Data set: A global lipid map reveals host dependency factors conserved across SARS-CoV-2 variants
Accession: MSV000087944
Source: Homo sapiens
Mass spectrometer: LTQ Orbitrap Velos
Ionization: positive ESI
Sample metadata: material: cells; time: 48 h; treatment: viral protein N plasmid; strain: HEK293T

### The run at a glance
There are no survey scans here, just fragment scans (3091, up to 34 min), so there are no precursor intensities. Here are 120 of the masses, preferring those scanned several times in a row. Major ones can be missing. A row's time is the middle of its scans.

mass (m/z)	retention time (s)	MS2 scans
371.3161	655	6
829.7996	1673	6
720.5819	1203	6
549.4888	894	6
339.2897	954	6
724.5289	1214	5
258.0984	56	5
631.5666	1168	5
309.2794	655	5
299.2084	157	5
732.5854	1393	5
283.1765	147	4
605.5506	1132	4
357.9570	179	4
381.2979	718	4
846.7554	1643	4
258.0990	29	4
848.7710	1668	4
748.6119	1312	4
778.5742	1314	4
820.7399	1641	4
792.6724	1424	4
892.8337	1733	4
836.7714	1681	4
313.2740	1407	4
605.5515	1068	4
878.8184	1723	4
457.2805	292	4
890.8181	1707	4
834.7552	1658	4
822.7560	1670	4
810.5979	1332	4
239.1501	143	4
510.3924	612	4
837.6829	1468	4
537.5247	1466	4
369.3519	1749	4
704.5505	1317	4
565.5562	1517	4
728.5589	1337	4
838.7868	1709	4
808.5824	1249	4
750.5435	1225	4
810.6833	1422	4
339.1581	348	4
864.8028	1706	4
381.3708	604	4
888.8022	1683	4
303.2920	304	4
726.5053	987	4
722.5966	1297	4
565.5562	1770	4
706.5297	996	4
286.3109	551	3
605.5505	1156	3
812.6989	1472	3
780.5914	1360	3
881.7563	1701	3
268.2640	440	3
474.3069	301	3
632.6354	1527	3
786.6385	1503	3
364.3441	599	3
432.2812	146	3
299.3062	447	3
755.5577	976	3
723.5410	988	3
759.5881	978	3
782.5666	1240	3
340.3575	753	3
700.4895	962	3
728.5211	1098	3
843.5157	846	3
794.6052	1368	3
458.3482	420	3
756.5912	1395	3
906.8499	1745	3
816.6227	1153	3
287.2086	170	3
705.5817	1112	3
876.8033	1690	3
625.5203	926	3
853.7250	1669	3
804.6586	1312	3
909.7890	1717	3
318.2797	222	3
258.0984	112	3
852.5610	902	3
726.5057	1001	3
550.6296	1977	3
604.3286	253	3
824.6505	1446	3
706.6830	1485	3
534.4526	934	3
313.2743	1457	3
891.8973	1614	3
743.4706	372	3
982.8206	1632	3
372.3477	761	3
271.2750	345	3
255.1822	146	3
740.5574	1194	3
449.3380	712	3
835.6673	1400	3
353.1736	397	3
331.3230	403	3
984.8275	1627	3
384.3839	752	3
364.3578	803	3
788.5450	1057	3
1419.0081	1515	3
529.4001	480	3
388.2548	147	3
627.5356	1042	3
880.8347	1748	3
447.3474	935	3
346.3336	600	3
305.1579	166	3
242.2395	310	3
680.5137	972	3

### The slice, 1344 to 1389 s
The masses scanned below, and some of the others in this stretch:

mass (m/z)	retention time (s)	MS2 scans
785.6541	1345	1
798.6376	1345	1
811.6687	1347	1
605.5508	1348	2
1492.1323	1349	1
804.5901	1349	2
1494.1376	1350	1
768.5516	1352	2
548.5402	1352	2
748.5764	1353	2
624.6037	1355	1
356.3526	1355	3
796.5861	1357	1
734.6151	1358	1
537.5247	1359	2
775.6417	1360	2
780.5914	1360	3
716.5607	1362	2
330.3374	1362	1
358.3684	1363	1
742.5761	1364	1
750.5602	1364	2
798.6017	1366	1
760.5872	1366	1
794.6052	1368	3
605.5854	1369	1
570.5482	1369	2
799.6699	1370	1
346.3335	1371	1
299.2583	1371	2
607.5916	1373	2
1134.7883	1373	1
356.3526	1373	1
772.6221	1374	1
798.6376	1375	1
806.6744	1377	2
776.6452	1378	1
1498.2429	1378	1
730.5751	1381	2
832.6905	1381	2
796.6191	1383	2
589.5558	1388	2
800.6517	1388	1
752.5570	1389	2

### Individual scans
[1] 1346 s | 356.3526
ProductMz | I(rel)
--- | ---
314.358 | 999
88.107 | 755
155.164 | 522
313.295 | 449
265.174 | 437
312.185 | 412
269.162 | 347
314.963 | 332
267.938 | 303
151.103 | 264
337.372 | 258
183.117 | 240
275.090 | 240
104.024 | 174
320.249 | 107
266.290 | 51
Best ion formula, uncertain: C22H46NO2+. Much of the strong signal is not assigned to this ion.

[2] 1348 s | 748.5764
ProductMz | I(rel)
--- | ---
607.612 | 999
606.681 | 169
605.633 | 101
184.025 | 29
Best ion formula, uncertain: C41H81NO8P+. What was isolated is the M+2 isotope of that ion.

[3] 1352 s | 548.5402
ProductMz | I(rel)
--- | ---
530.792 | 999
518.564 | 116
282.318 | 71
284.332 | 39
Ion formula C36H70NO2+; adduct and structure open. This scan alone may not settle the call. Much of the strong signal is not assigned to this ion.

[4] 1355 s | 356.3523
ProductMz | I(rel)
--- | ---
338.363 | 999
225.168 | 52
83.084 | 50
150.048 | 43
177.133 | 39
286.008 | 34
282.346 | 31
Best ion formula, uncertain: C22H46NO2+. Much of the strong signal is not assigned to this ion.

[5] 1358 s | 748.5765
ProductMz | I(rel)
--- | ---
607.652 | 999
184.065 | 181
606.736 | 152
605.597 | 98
Best ion formula, uncertain: C41H81NO8P+. What was isolated is the M+2 isotope of that ion.

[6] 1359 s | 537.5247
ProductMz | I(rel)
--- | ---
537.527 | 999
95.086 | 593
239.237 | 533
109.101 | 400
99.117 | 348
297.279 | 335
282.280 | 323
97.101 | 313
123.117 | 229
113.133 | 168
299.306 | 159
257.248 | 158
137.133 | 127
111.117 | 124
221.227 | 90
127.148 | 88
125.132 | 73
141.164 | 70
Ranked ion formulas (unconfirmed): C35H69O3+ 0.78. Top candidate: [M+H]+ of C35H68O3. Under C35H69O3+: assigned ions: 297.279 C19H37O2+, 257.248 C16H33O2+, 239.237 C16H31O+, 221.227 C16H29+, 141.164 C10H21+, 137.133 C10H17+, 127.148 C9H19+, 125.132 C9H17+, 123.117 C9H15+, 113.133 C8H17+, 111.117 C8H15+, 109.101 C8H13+, 99.117 C7H15+, 97.101 C7H13+, 95.086 C7H11+.

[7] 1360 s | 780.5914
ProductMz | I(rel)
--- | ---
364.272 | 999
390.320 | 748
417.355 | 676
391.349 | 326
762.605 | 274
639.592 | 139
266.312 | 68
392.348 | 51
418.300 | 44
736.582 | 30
Best ion formula, uncertain: C45H83NO7P+. This scan alone may not settle the call.

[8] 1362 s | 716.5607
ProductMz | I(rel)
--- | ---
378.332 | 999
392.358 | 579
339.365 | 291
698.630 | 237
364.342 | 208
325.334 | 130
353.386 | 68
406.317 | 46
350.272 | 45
Best ion formula, uncertain: C40H79NO7P+. This scan alone may not settle the call. Much of the strong signal is not assigned to this ion.

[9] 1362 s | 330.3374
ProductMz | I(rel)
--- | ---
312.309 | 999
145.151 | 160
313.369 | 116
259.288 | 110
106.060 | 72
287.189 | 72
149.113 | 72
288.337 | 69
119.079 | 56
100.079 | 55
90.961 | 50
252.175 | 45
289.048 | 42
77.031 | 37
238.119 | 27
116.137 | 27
Best ion formula, uncertain: C20H44NO2+. Much of the strong signal is not assigned to this ion.

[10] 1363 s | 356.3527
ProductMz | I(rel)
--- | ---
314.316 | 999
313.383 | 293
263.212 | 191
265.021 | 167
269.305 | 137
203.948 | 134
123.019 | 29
Ion formula C22H46NO2+; adduct and structure open.

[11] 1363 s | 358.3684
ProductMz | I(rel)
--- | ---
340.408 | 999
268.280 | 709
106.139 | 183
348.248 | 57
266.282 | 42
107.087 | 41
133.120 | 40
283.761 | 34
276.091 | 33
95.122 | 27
Best ion formula, uncertain: C22H48NO2+. Much of the strong signal is not assigned to this ion.

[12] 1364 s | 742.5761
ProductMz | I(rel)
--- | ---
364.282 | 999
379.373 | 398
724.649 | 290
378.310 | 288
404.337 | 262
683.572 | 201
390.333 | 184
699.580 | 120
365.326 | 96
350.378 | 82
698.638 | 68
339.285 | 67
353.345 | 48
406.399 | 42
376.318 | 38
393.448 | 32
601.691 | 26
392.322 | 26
Best ion formula, uncertain: C42H81NO7P+. This scan alone may not settle the call.

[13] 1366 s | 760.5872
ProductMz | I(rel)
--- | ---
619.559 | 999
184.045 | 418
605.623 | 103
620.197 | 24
Best ion formula, uncertain: C42H83NO8P+. Estimated probability 0.63.
Fragment ions:
605.623: C41H81O2+

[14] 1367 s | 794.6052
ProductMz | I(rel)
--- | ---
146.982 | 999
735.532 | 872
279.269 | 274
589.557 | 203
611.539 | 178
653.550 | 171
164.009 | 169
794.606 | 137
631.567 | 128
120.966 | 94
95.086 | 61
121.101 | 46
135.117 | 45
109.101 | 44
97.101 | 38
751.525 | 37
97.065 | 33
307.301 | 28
A weak lead: PC O-36:2, C44H86NO7P, [M+Na]+. Estimated probability 0.63.
Fragment ions:
95.086: C7H11+
109.101: C8H13+
121.101: C9H13+
135.117: C10H15+
146.982: C2H5NaO4P+
164.009: C2H8NNaO4P+
279.269: C19H35O+
589.557: C39H73O3+
631.567: C41H75O4+
735.532: C41H77NaO7P+ loss of C3H9N
794.606: precursor

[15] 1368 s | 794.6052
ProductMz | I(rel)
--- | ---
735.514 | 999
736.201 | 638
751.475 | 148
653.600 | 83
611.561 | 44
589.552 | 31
Ion formula C44H86NNaO7P+; adduct and structure open. This scan alone may not settle the call.

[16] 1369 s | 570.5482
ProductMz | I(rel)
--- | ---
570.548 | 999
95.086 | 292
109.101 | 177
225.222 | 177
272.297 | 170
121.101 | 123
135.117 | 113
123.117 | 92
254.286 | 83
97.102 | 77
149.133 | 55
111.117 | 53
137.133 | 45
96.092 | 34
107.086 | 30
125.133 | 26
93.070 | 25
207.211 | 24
Low-mass fragments fit 149.133 C11H17+, 137.133 C10H17+, 135.117 C10H15+, 125.133 C9H17+, 123.117 C9H15+, 121.101 C9H13+, 111.117 C8H15+, 109.101 C8H13+, 107.086 C8H11+, 97.102 C7H13+, 95.086 C7H11+, 93.070 C7H9+.

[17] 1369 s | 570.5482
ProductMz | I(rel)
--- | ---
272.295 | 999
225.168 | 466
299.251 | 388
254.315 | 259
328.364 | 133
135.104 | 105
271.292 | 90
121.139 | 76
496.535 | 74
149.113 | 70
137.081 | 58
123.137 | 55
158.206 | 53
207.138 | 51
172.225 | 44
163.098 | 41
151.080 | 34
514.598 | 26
Best ion formula, uncertain: C35H72NO4+. This scan alone may not settle the call. Much of the strong signal is not assigned to this ion.

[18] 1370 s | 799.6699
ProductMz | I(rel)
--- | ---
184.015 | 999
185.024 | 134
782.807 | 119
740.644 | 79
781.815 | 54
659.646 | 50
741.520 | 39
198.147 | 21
Best ion formula, uncertain: C46H92N2O6P+. This scan alone may not settle the call.

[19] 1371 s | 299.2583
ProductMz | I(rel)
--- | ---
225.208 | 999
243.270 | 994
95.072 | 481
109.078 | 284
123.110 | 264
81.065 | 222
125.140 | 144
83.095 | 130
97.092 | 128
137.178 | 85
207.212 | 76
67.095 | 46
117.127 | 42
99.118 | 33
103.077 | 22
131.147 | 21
Ion formula C18H35O3+; adduct and structure open. This scan alone may not settle the call. Much of the strong signal is not assigned to this ion.

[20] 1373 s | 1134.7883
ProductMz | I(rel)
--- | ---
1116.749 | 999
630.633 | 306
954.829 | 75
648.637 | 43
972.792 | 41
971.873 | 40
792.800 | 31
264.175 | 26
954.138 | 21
Best ion formula, uncertain: C60H112NO18+. This scan alone may not settle the call.

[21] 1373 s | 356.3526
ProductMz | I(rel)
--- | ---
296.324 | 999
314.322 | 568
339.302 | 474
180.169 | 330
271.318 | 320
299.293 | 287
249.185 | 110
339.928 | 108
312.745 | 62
Ion formula C22H46NO2+; adduct and structure open. Much of the strong signal is not assigned to this ion.

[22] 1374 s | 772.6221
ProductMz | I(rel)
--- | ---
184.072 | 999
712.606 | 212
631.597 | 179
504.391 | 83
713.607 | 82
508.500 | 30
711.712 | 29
Best ion formula, uncertain: C44H87NO7P+.

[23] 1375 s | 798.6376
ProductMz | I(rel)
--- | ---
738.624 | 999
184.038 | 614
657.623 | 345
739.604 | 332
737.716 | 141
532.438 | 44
Ion formula C46H89NO7P+; adduct and structure open. This scan alone may not settle the call.

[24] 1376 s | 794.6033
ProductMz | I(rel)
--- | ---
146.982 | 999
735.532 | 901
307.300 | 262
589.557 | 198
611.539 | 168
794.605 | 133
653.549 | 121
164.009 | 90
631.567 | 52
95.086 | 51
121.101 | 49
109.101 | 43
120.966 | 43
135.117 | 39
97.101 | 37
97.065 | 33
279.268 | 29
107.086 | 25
A weak lead: PC O-36:2, C44H86NO7P, [M+Na]+. Estimated probability 0.65.
Fragment ions:
95.086: C7H11+
109.101: C8H13+
121.101: C9H13+
146.982: C2H5NaO4P+
164.009: C2H8NNaO4P+
307.300: C21H39O+
589.557: C39H73O3+
631.567: C41H75O4+
735.532: C41H77NaO7P+ loss of C3H9N
794.605: precursor

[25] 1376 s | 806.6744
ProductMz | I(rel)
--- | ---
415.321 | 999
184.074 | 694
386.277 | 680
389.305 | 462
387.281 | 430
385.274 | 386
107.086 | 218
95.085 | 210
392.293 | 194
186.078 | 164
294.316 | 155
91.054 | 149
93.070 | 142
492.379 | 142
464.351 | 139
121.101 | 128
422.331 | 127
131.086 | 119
Low-mass fragments fit 131.086 C10H11+, 121.101 C9H13+, 107.086 C8H11+, 95.085 C7H11+, 93.070 C7H9+, 91.054 C7H7+.

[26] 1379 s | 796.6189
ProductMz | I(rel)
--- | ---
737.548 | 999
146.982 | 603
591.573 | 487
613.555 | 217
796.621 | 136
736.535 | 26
Best ion formula, uncertain: C44H88NNaO7P+. Estimated probability 0.80.
Fragment ions:
146.982: C2H5NaO4P+
591.573: C39H75O3+
737.548: C41H79NaO7P+ loss of C3H9N
796.621: precursor

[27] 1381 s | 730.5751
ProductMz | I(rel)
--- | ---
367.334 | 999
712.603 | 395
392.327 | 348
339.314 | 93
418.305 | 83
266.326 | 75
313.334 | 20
Best ion formula, uncertain: C41H81NO7P+. This scan alone may not settle the call.

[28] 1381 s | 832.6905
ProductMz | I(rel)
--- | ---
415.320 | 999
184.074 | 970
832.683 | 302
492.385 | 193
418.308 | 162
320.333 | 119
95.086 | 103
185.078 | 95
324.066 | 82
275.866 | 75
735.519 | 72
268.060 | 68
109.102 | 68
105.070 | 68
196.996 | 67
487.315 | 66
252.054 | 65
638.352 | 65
Low-mass fragments fit 109.102 C8H13+, 105.070 C8H9+, 95.086 C7H11+.

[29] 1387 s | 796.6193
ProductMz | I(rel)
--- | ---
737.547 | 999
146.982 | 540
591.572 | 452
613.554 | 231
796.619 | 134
Best ion formula, uncertain: C44H88NNaO7P+. Estimated probability 0.80. Likely class: Glycerophospholipids.
Fragment ions:
146.982: C2H5NaO4P+
591.572: C39H75O3+
613.554: C39H74NaO3+
737.547: C41H79NaO7P+ loss of C3H9N
796.619: precursor

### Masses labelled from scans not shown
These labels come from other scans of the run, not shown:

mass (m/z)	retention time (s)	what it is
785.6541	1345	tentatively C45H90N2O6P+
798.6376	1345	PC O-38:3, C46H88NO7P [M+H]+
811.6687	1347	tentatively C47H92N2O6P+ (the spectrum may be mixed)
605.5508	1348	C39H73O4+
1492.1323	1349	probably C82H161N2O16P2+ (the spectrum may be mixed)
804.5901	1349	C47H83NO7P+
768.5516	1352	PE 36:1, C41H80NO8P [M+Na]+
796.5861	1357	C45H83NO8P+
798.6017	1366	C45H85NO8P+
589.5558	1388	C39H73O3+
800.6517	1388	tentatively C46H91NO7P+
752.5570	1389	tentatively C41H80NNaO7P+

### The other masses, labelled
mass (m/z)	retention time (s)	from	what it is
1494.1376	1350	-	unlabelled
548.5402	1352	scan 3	probably C36H70NO2+ (the spectrum may be mixed)
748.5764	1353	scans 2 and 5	perhaps an isotope peak of C41H81NO8P+
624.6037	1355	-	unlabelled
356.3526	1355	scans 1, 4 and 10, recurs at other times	tentatively C22H46NO2+ (the spectrum may be mixed) (perhaps background, or a peak's tail)
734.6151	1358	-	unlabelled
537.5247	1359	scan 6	unlabelled
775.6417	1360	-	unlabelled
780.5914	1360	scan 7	tentatively C45H83NO7P+
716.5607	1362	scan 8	tentatively C40H79NO7P+ (the spectrum may be mixed)
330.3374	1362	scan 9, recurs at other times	tentatively C20H44NO2+ (the spectrum may be mixed) (perhaps background, or a peak's tail)
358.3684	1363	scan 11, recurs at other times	tentatively C22H48NO2+ (the spectrum may be mixed) (perhaps background, or a peak's tail)
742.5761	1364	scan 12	tentatively C42H81NO7P+
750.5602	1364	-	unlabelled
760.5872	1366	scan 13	tentatively C42H83NO8P+
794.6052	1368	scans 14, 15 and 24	tentatively PC O-36:2, C44H86NO7P [M+Na]+
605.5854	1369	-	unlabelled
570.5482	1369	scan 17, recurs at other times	tentatively C35H72NO4+ (the spectrum may be mixed) (perhaps background, or a peak's tail)
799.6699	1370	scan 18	tentatively C46H92N2O6P+
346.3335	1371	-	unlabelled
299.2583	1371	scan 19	probably C18H35O3+ (the spectrum may be mixed)
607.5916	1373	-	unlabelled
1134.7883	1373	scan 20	tentatively C60H112NO18+
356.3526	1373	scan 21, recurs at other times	probably C22H46NO2+ (the spectrum may be mixed) (perhaps background, or a peak's tail)
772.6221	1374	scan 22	tentatively C44H87NO7P+
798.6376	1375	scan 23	probably C46H89NO7P+
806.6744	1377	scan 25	unlabelled
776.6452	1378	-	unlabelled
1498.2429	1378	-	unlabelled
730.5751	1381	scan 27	tentatively C41H81NO7P+
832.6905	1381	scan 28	unlabelled
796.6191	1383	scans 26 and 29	tentatively C44H88NNaO7P+